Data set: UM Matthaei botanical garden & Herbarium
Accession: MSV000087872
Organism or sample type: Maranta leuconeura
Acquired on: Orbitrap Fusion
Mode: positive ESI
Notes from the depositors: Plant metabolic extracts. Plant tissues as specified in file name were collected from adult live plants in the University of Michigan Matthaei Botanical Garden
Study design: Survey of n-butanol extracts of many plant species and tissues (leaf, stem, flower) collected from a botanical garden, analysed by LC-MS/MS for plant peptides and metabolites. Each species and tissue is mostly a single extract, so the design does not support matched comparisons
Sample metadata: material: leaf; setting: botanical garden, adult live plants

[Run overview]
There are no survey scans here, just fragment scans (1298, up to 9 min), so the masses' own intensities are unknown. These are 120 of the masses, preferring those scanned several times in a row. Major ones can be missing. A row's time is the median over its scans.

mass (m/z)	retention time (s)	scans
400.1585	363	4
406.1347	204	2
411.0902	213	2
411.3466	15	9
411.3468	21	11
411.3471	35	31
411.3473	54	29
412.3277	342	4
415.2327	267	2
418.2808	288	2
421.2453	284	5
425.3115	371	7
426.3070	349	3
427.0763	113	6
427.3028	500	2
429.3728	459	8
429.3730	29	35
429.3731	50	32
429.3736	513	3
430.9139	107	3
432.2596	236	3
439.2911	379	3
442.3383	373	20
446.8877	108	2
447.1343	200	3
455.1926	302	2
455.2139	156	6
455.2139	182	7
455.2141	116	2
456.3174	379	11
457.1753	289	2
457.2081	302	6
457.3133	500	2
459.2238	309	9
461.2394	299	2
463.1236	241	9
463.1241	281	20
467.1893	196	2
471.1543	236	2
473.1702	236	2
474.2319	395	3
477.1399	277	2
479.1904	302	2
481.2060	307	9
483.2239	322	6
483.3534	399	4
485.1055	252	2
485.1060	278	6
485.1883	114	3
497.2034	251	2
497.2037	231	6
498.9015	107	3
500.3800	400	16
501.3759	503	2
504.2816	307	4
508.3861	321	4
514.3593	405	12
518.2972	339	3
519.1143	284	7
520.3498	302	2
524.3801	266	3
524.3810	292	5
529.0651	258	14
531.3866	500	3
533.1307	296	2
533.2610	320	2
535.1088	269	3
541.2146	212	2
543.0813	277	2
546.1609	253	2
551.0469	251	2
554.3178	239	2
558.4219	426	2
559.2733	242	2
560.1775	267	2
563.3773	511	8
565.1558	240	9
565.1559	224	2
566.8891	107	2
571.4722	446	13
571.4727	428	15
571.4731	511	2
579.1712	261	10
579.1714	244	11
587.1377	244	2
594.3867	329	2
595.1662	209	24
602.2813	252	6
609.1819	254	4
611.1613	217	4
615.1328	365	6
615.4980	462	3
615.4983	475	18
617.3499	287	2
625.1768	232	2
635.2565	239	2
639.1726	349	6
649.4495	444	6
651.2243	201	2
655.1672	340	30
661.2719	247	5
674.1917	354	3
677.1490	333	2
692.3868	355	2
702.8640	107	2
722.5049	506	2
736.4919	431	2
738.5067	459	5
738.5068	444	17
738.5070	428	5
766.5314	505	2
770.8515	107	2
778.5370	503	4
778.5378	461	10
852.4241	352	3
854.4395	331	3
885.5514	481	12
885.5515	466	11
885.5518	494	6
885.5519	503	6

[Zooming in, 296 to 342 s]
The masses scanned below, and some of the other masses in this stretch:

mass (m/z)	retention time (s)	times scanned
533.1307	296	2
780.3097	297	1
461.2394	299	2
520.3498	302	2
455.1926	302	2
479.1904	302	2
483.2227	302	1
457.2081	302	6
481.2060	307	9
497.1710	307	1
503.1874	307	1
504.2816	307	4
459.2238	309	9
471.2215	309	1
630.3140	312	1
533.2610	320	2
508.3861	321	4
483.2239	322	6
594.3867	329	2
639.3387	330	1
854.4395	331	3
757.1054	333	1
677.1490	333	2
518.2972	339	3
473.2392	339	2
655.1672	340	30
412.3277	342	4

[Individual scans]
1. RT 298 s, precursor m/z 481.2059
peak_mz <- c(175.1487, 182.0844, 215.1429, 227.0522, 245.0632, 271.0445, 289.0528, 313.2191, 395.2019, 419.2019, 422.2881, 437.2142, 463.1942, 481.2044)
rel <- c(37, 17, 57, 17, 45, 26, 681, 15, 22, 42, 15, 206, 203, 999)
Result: C22H34NaO10+; most likely C22H34O10 as [M+Na]+. No structure assigned. (p = 0.99).
Structure candidates for C22H34O10 [M+Na]+, most likely first:
  CC1=CC(O)CC(C)(C)C1C=CC(C)OC1OC(COC(=O)CC(=O)O)C(O)C(O)C1O (in silico), p=0.10
  CC1=C(C=CC(C)O)C(C)(C)CC(OC2OC(COC(=O)CC(=O)O)C(O)C(O)C2O)C1 (in silico), p=0.04
  not listed, p=0.86
Fragment ions:
  m/z 175.1487 C13H19+
  m/z 215.1429 C15H19O+
  m/z 245.0632 C8H14NaO7+
  m/z 289.0528 C9H14NaO9+ loss of C13H20O
  m/z 437.2142 C21H34NaO8+ loss of CO2
  m/z 463.1942 C22H32NaO9+ loss of H2O
  m/z 481.2044 C22H34NaO10+ (precursor)

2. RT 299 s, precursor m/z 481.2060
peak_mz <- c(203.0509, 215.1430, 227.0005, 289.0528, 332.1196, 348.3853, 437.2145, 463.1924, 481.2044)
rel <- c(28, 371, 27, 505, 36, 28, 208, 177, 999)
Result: C22H34NaO10+; most likely C22H34O10 as [M+Na]+. No structure assigned. A better scan would help confirm this. (p = 0.92).
Structure candidates for C22H34O10 [M+Na]+, most likely first:
  CC1=CC(O)CC(C)(C)C1C=CC(C)OC1OC(COC(=O)CC(=O)O)C(O)C(O)C1O (in silico), p=0.09
  CC1=C(C=CC(C)O)C(C)(C)CC(OC2OC(COC(=O)CC(=O)O)C(O)C(O)C2O)C1 (in silico), p=0.03
  not listed, p=0.88
Fragment ions:
  m/z 215.1430 C15H19O+
  m/z 289.0528 C9H14NaO9+ loss of C13H20O
  m/z 437.2145 C21H34NaO8+ loss of CO2
  m/z 463.1924 C22H32NaO9+ loss of H2O
  m/z 481.2044 C22H34NaO10+ (precursor)

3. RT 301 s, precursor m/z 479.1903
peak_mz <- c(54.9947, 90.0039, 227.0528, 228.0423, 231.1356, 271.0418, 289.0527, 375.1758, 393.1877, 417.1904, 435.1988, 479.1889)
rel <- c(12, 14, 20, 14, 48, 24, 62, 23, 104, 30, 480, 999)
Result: C22H32NaO10+; most likely C22H32O10 as [M+Na]+. No structure assigned. (p = 0.97).
Structure candidates for C22H32O10 [M+Na]+, most likely first:
  CC1=CC(=O)CC(C)(C)C1C=CC(C)OC1OC(COC(=O)CC(=O)O)C(O)C(O)C1O (in silico), p=0.16
  not listed, p=0.84
Fragment ions:
  m/z 227.0528 C8H12NaO6+
  m/z 231.1356 C13H20NaO2+
  m/z 271.0418 C9H12NaO8+
  m/z 289.0527 C9H14NaO9+ loss of C13H18O
  m/z 393.1877 C19H30NaO7+ loss of C3H2O3
  m/z 417.1904 C21H30NaO7+ loss of CH2O3
  m/z 435.1988 C21H32NaO8+ loss of CO2
  m/z 479.1889 C22H32NaO10+ (precursor)

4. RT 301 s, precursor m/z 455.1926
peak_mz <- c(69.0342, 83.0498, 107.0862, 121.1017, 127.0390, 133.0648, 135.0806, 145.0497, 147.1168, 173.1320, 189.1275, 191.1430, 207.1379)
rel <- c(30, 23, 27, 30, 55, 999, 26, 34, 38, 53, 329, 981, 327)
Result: Best ion formula, uncertain: C22H31O10+. (p = 0.51).
Fragment ions:
  m/z 127.0390 C6H7O3+
  m/z 133.0648 C9H9O+
  m/z 173.1320 C13H17+
  m/z 189.1275 C13H17O+
  m/z 191.1430 C13H19O+
  m/z 207.1379 C13H19O2+

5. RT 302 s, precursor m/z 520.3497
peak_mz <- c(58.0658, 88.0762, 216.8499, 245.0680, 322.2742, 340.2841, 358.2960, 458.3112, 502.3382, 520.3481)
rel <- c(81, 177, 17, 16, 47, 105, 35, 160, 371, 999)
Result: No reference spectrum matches. Ranked ion formulas (unconfirmed): C26H50NO9+ 0.68. The first would be C26H49NO9 as [M+H]+. Under C26H50NO9+: assigned product ions: 502.3382 C26H48NO8+, 458.3112 C24H44NO7+, 358.2960 C20H40NO4+, 340.2841 C20H38NO3+, 322.2742 C20H36NO2+, 88.0762 C4H10NO+, 58.0658 C3H8N+. Losses from the precursor: H2O to 502.3382.

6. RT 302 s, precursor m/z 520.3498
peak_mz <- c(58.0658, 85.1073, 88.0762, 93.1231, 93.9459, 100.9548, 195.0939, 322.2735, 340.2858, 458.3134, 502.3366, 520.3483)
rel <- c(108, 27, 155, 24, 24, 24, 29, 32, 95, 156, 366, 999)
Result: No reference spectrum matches. Ranked ion formulas (unconfirmed): C26H50NO9+ 0.71. The first would be C26H49NO9 as [M+H]+. Under C26H50NO9+: peaks explained: 502.3366 C26H48NO8+, 458.3134 C24H44NO7+, 340.2858 C20H38NO3+, 322.2735 C20H36NO2+, 88.0762 C4H10NO+, 58.0658 C3H8N+. Losses from the precursor: C6H12O6 to 340.2858.

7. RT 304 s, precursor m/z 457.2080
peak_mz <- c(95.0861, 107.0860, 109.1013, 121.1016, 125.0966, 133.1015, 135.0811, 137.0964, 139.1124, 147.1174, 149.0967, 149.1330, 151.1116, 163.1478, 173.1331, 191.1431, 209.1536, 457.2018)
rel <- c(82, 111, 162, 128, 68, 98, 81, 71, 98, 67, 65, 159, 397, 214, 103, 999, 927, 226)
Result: Comes out with scan 3, and together they fit one molecule, C22H32O10, as [M+Na]+ there and [M+H]+ here. The ion is then C22H33O10+.
Structure candidates for C22H32O10 [M+H]+, most likely first:
  CC1=CC(=O)CC(C)(C)C1C=CC(C)OC1OC(COC(=O)CC(=O)O)C(O)C(O)C1O (in silico), p=0.14
  not listed, p=0.86
Fragment ions:
  m/z 95.0861 C7H11+
  m/z 107.0860 C8H11+
  m/z 109.1013 C8H13+
  m/z 121.1016 C9H13+
  m/z 125.0966 C8H13O+
  m/z 133.1015 C10H13+
  m/z 135.0811 C9H11O+
  m/z 137.0964 C9H13O+
  m/z 139.1124 C9H15O+
  m/z 147.1174 C11H15+
  m/z 149.0967 C10H13O+
  m/z 149.1330 C11H17+
  m/z 151.1116 C10H15O+
  m/z 163.1478 C12H19+
  m/z 173.1331 C13H17+
  m/z 191.1431 C13H19O+
  m/z 209.1536 C13H21O2+

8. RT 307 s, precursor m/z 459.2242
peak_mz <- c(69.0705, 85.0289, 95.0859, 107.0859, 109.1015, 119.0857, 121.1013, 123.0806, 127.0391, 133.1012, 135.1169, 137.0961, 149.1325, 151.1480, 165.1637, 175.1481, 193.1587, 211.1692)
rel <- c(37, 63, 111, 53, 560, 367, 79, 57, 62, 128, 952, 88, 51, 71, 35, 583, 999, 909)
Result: Comes out with scan 1, and together they fit one molecule, C22H34O10, as [M+Na]+ there and [M+H]+ here. [M+H]+ of C22H34O10; a weak lead is CC1=CC(=O)CC(C)(C)C1CCC(C)OC1OC(COC(=O)CC(=O)O)C(O)C(O)C1O or something close to it. (p = 0.70). Likely class: Fatty Acyls.
Fragment ions:
  m/z 85.0289 C4H5O2+
  m/z 95.0859 C7H11+
  m/z 107.0859 C8H11+
  m/z 109.1015 C8H13+
  m/z 119.0857 C9H11+
  m/z 121.1013 C9H13+
  m/z 123.0806 C8H11O+
  m/z 127.0391 C6H7O3+
  m/z 133.1012 C10H13+
  m/z 135.1169 C10H15+
  m/z 137.0961 C9H13O+
  m/z 149.1325 C11H17+
  m/z 151.1480 C11H19+
  m/z 175.1481 C13H19+
  m/z 193.1587 C13H21O+
  m/z 211.1692 C13H23O2+

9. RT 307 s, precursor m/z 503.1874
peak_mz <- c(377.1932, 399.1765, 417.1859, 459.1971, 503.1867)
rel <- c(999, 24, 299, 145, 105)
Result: Appears at about the same time as scan 8, and together they fit one molecule, C22H34O10, as [M+H]+ there and [M+2Na-H]+ here. Without that clue: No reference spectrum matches. Ranked ion formulas (unconfirmed): C21H31N2O12+ 0.51. Under C21H31N2O12+: assigned ions: 459.1971 C20H31N2O10+, 417.1859 C18H29N2O9+. Losses from the precursor: CO2 to 459.1971, C3H2O3 to 417.1859.

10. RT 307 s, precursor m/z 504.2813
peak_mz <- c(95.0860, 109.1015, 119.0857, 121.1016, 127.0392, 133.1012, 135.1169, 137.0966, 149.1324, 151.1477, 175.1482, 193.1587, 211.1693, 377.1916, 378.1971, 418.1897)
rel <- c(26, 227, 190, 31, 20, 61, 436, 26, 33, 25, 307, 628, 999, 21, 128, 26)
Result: C24H42NO10+; most likely C24H38O10 as [M+NH4]+. No structure assigned. (p = 0.98). Likely class: Fatty Acyls.
Fragment ions:
  m/z 109.1015 C8H13+
  m/z 119.0857 C9H11+
  m/z 133.1012 C10H13+
  m/z 135.1169 C10H15+
  m/z 175.1482 C13H19+
  m/z 193.1587 C13H21O+
  m/z 211.1693 C13H23O2+

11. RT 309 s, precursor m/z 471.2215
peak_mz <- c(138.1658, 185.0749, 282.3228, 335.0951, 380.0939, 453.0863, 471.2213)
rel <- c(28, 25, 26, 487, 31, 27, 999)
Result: C21H36NaO10+; most likely C21H36O10 as [M+Na]+. No structure assigned. A better scan would help confirm this. (p = 0.80).
Fragment ions:
  m/z 335.0951 C11H20NaO10+ loss of C10H16
  m/z 471.2213 C21H36NaO10+ (precursor)

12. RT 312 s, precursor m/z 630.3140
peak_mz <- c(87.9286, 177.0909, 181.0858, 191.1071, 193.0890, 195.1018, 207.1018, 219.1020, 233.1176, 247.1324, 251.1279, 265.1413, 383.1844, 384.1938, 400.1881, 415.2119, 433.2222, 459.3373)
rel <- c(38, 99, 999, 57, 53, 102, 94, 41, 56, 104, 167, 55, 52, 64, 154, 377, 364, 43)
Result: C30H48NO13+; most likely C30H44O13 as [M+NH4]+. No structure assigned. A better scan would help confirm this. (p = 0.76).
Fragment ions:
  m/z 177.0909 C11H13O2+
  m/z 181.0858 C10H13O3+
  m/z 191.1071 C12H15O2+
  m/z 195.1018 C11H15O3+
  m/z 207.1018 C12H15O3+
  m/z 219.1020 C13H15O3+
  m/z 233.1176 C14H17O3+
  m/z 247.1324 C15H19O3+
  m/z 251.1279 C14H19O4+
  m/z 433.2222 C24H33O7+ loss of C6H15NO6

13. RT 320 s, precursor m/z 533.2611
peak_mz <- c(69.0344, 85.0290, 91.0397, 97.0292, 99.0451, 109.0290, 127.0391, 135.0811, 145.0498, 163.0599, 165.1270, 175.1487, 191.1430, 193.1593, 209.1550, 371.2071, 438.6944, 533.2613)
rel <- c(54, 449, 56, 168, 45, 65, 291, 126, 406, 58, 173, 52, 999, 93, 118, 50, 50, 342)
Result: The ion is C25H41O12+. (p = 0.98).
Fragment ions:
  m/z 69.0344 C4H5O+
  m/z 85.0290 C4H5O2+
  m/z 91.0397 C3H7O3+
  m/z 97.0292 C5H5O2+
  m/z 99.0451 C5H7O2+
  m/z 109.0290 C6H5O2+
  m/z 127.0391 C6H7O3+
  m/z 135.0811 C9H11O+
  m/z 145.0498 C6H9O4+
  m/z 163.0599 C6H11O5+
  m/z 165.1270 C11H17O+
  m/z 175.1487 C13H19+
  m/z 191.1430 C13H19O+
  m/z 193.1593 C13H21O+
  m/z 371.2071 C19H31O7+ loss of C6H10O5
  m/z 533.2613 C25H41O12+ (precursor)

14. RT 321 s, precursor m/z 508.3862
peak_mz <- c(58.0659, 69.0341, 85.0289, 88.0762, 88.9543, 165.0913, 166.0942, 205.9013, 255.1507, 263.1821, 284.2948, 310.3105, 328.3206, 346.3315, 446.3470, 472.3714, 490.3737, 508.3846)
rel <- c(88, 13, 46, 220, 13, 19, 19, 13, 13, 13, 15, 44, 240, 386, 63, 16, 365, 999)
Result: A weak lead: HexSPB 20:0;O3, C26H53NO8, [M+H]+. A better scan would help confirm this. (p = 0.61).
Fragment ions:
  m/z 58.0659 C3H8N+
  m/z 85.0289 C4H5O2+
  m/z 88.0762 C4H10NO+
  m/z 165.0913 C10H13O2+
  m/z 310.3105 C20H40NO+ loss of C6H14O7
  m/z 328.3206 C20H42NO2+ loss of C6H12O6
  m/z 346.3315 C20H44NO3+ loss of C6H10O5
  m/z 446.3470 C24H48NO6+ loss of C2H6O2
  m/z 490.3737 C26H52NO7+ loss of H2O
  m/z 508.3846 C26H54NO8+ (precursor)

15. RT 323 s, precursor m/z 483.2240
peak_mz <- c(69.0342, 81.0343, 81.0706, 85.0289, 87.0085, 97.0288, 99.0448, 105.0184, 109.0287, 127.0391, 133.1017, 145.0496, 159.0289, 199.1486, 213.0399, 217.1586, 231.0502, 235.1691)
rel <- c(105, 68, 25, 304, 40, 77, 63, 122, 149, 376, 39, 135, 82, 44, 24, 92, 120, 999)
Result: The ion is C24H35O10+. (p = 0.99). Likely class: Prenol lipids.
Fragment ions:
  m/z 69.0342 C4H5O+
  m/z 81.0343 C5H5O+
  m/z 85.0289 C4H5O2+
  m/z 97.0288 C5H5O2+
  m/z 99.0448 C5H7O2+
  m/z 105.0184 C3H5O4+
  m/z 109.0287 C6H5O2+
  m/z 127.0391 C6H7O3+
  m/z 145.0496 C6H9O4+
  m/z 159.0289 C6H7O5+
  m/z 199.1486 C15H19+
  m/z 217.1586 C15H21O+
  m/z 231.0502 C9H11O7+
  m/z 235.1691 C15H23O2+

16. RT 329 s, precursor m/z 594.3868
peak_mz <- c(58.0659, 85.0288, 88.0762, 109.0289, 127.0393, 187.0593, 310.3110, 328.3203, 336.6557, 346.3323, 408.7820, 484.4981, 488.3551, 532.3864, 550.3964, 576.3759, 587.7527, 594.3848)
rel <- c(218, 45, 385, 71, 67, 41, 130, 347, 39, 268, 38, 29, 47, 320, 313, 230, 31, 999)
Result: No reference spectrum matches. Ranked ion formulas (unconfirmed): C29H56NO11+ 0.66. The first would be C29H55NO11 as [M+H]+. Under C29H56NO11+: fragments: 576.3759 C29H54NO10+, 550.3964 C28H56NO9+, 532.3864 C28H54NO8+, 346.3323 C20H44NO3+, 328.3203 C20H42NO2+, 310.3110 C20H40NO+, 187.0593 C8H11O5+, 127.0393 C6H7O3+, 109.0289 C6H5O2+, 88.0762 C4H10NO+, 85.0288 C4H5O2+, 58.0659 C3H8N+. Losses from the precursor: H2O to 576.3759, CO2 to 550.3964.

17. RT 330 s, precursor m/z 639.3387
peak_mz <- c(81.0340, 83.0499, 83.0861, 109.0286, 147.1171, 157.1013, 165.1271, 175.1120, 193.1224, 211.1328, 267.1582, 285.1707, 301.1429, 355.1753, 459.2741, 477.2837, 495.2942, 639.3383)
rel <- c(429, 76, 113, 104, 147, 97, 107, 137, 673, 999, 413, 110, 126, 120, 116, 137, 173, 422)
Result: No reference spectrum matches. Ranked ion formulas (unconfirmed): C33H51O12+ 0.59. The first would be C33H50O12 as [M+H]+. Under C33H51O12+: fragments: 495.2942 C27H43O8+, 477.2837 C27H41O7+, 459.2741 C27H39O6+, 355.1753 C18H27O7+, 301.1429 C18H21O4+, 285.1707 C15H25O5+, 267.1582 C15H23O4+, 211.1328 C12H19O3+, 193.1224 C12H17O2+, 175.1120 C12H15O+, 165.1271 C11H17O+, 157.1013 C12H13+, 147.1171 C11H15+, 109.0286 C6H5O2+, 83.0861 C6H11+, 83.0499 C5H7O+, 81.0340 C5H5O+. Losses from the precursor: C6H12O6 to 459.2741.

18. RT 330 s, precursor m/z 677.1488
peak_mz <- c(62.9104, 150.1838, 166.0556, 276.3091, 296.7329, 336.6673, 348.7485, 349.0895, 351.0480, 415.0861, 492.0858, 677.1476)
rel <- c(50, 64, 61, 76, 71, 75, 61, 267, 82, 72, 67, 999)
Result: C32H30NaO15+; most likely C32H30O15 as [M+Na]+. No structure assigned. (p = 0.93). Likely class: Flavonoids. This ion alone may not settle the call.
Fragment ions:
  m/z 349.0895 C15H18NaO8+
  m/z 351.0480 C17H12NaO7+
  m/z 677.1476 C32H30NaO15+ (precursor)

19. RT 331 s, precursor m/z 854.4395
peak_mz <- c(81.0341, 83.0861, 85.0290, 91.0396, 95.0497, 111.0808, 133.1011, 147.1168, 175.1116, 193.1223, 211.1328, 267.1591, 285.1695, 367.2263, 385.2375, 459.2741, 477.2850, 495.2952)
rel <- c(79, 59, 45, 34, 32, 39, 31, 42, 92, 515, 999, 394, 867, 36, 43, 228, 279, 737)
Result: Best ion formula, uncertain: C39H68NO19+. (p = 0.68).
Fragment ions:
  m/z 81.0341 C5H5O+
  m/z 83.0861 C6H11+
  m/z 85.0290 C4H5O2+
  m/z 147.1168 C11H15+
  m/z 175.1116 C12H15O+
  m/z 193.1223 C12H17O2+
  m/z 211.1328 C12H19O3+
  m/z 267.1591 C15H23O4+
  m/z 285.1695 C15H25O5+
  m/z 385.2375 C24H33O4+
  m/z 459.2741 C27H39O6+
  m/z 477.2850 C27H41O7+
  m/z 495.2952 C27H43O8+

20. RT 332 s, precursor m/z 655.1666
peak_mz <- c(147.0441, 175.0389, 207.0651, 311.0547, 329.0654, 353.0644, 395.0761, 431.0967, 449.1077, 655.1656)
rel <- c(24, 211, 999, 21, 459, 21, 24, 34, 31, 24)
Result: C32H31O15+; most likely C32H30O15 as [M+H]+. No structure assigned. (p = 1.00). Likely class: Flavonoids.
Structure candidates for C32H30O15 [M+H]+, most likely first:
  COc1cc(C=CC(=O)OC2C(c3c(O)cc4oc(-c5ccc(O)c(O)c5)cc(=O)c4c3O)OC(CO)C(O)C2O)cc(OC)c1O (in silico), p=0.16
  COc1cc(C=CC(=O)Oc2cc3oc(-c4ccc(O)c(O)c4)cc(=O)c3c(O)c2C2OC(CO)C(O)C(O)C2O)cc(OC)c1O (in silico), p=0.05
  not listed, p=0.79
Fragment ions:
  m/z 175.0389 C10H7O3+
  m/z 207.0651 C11H11O4+
  m/z 329.0654 C17H13O7+
  m/z 655.1656 C32H31O15+ (precursor)

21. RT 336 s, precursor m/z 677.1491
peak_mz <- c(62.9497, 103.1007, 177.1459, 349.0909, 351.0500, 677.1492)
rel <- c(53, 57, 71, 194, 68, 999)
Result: C32H30NaO15+; most likely C32H30O15 as [M+Na]+. No structure assigned. (p = 0.93). Likely class: Flavonoids. This ion alone may not settle the call.
Fragment ions:
  m/z 351.0500 C19H11O7+
  m/z 677.1492 C32H30NaO15+ (precursor)

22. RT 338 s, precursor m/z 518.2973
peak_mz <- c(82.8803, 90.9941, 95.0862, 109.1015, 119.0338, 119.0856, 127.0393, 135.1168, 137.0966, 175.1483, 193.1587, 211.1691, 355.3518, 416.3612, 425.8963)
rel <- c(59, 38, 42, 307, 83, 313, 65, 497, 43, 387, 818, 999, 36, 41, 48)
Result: C25H44NO10+; most likely C25H40O10 as [M+NH4]+. No structure assigned. (p = 0.96).
Fragment ions:
  m/z 95.0862 C7H11+
  m/z 109.1015 C8H13+
  m/z 119.0338 C4H7O4+
  m/z 119.0856 C9H11+
  m/z 127.0393 C6H7O3+
  m/z 135.1168 C10H15+
  m/z 137.0966 C9H13O+
  m/z 175.1483 C13H19+
  m/z 193.1587 C13H21O+
  m/z 211.1691 C13H23O2+

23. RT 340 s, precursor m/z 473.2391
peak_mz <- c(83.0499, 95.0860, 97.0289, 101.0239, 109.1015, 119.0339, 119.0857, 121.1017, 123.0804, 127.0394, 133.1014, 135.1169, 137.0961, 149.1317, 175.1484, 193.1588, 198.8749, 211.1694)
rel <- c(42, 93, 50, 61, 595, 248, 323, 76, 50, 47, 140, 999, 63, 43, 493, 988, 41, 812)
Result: The ion is C23H37O10+. (p = 0.99). Likely class: Fatty Acyls.
Fragment ions:
  m/z 83.0499 C5H7O+
  m/z 95.0860 C7H11+
  m/z 97.0289 C5H5O2+
  m/z 101.0239 C4H5O3+
  m/z 109.1015 C8H13+
  m/z 119.0339 C4H7O4+
  m/z 119.0857 C9H11+
  m/z 121.1017 C9H13+
  m/z 123.0804 C8H11O+
  m/z 127.0394 C6H7O3+
  m/z 133.1014 C10H13+
  m/z 135.1169 C10H15+
  m/z 137.0961 C9H13O+
  m/z 149.1317 C11H17+
  m/z 175.1484 C13H19+
  m/z 193.1588 C13H21O+
  m/z 211.1694 C13H23O2+

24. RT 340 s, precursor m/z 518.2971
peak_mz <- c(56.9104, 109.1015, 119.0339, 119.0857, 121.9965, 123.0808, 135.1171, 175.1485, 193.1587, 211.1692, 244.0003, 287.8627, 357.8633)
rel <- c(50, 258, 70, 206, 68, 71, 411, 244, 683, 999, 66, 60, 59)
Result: C25H44NO10+; most likely C25H40O10 as [M+NH4]+. No structure assigned. (p = 0.95).
Fragment ions:
  m/z 109.1015 C8H13+
  m/z 119.0339 C4H7O4+
  m/z 119.0857 C9H11+
  m/z 123.0808 C8H11O+
  m/z 135.1171 C10H15+
  m/z 175.1485 C13H19+
  m/z 193.1587 C13H21O+
  m/z 211.1692 C13H23O2+

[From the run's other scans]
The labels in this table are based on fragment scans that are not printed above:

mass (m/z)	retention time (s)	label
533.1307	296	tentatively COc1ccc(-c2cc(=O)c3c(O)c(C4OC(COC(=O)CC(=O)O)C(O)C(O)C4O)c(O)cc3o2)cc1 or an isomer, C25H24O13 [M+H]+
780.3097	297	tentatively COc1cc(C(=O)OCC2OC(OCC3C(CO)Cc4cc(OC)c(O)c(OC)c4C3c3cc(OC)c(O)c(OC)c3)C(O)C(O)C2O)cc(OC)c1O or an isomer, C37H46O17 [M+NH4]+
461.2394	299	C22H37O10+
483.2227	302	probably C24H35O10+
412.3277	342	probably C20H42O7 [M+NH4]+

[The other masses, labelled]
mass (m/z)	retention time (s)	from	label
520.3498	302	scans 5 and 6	unassigned
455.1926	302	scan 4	tentatively C22H31O10+
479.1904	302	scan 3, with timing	probably [M+Na]+ of the molecule that gives 457.2081 (C22H32O10)
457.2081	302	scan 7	probably C22H32O10 [M+H]+
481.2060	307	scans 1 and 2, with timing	probably [M+Na]+ of the molecule that gives 459.2238 (C22H34O10)
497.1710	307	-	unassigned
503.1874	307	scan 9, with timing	probably [M+2Na-H]+ of the molecule that gives 459.2238 (C22H34O10)
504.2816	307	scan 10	probably C24H38O10 [M+NH4]+
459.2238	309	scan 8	tentatively CC1=CC(=O)CC(C)(C)C1CCC(C)OC1OC(COC(=O)CC(=O)O)C(O)C(O)C1O or an isomer, C22H34O10 [M+H]+
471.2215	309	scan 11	probably C21H36O10 [M+Na]+
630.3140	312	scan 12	probably C30H44O13 [M+NH4]+
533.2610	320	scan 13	C25H41O12+
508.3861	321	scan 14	tentatively HexSPB 20:0;O3, C26H53NO8 [M+H]+
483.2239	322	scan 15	C24H35O10+
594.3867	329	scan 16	unassigned
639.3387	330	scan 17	unassigned
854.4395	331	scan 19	tentatively C39H68NO19+
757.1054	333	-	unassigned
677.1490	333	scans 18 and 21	probably C32H30O15 [M+Na]+
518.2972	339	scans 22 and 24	probably C25H40O10 [M+NH4]+
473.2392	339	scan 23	C23H37O10+
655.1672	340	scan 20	probably C32H30O15 [M+H]+

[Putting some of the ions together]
- At 302 s, 2 masses probably come from one molecule, C22H32O10: 457.2081 [M+H]+ and 479.1904 [M+Na]+.
- At 309 s, 3 masses probably come from one molecule, tentatively CC1=CC(=O)CC(C)(C)C1CCC(C)OC1OC(COC(=O)CC(=O)O)C(O)C(O)C1O or an isomer (C22H34O10): 459.2238 [M+H]+, 481.2060 [M+Na]+ and 503.1874 [M+2Na-H]+.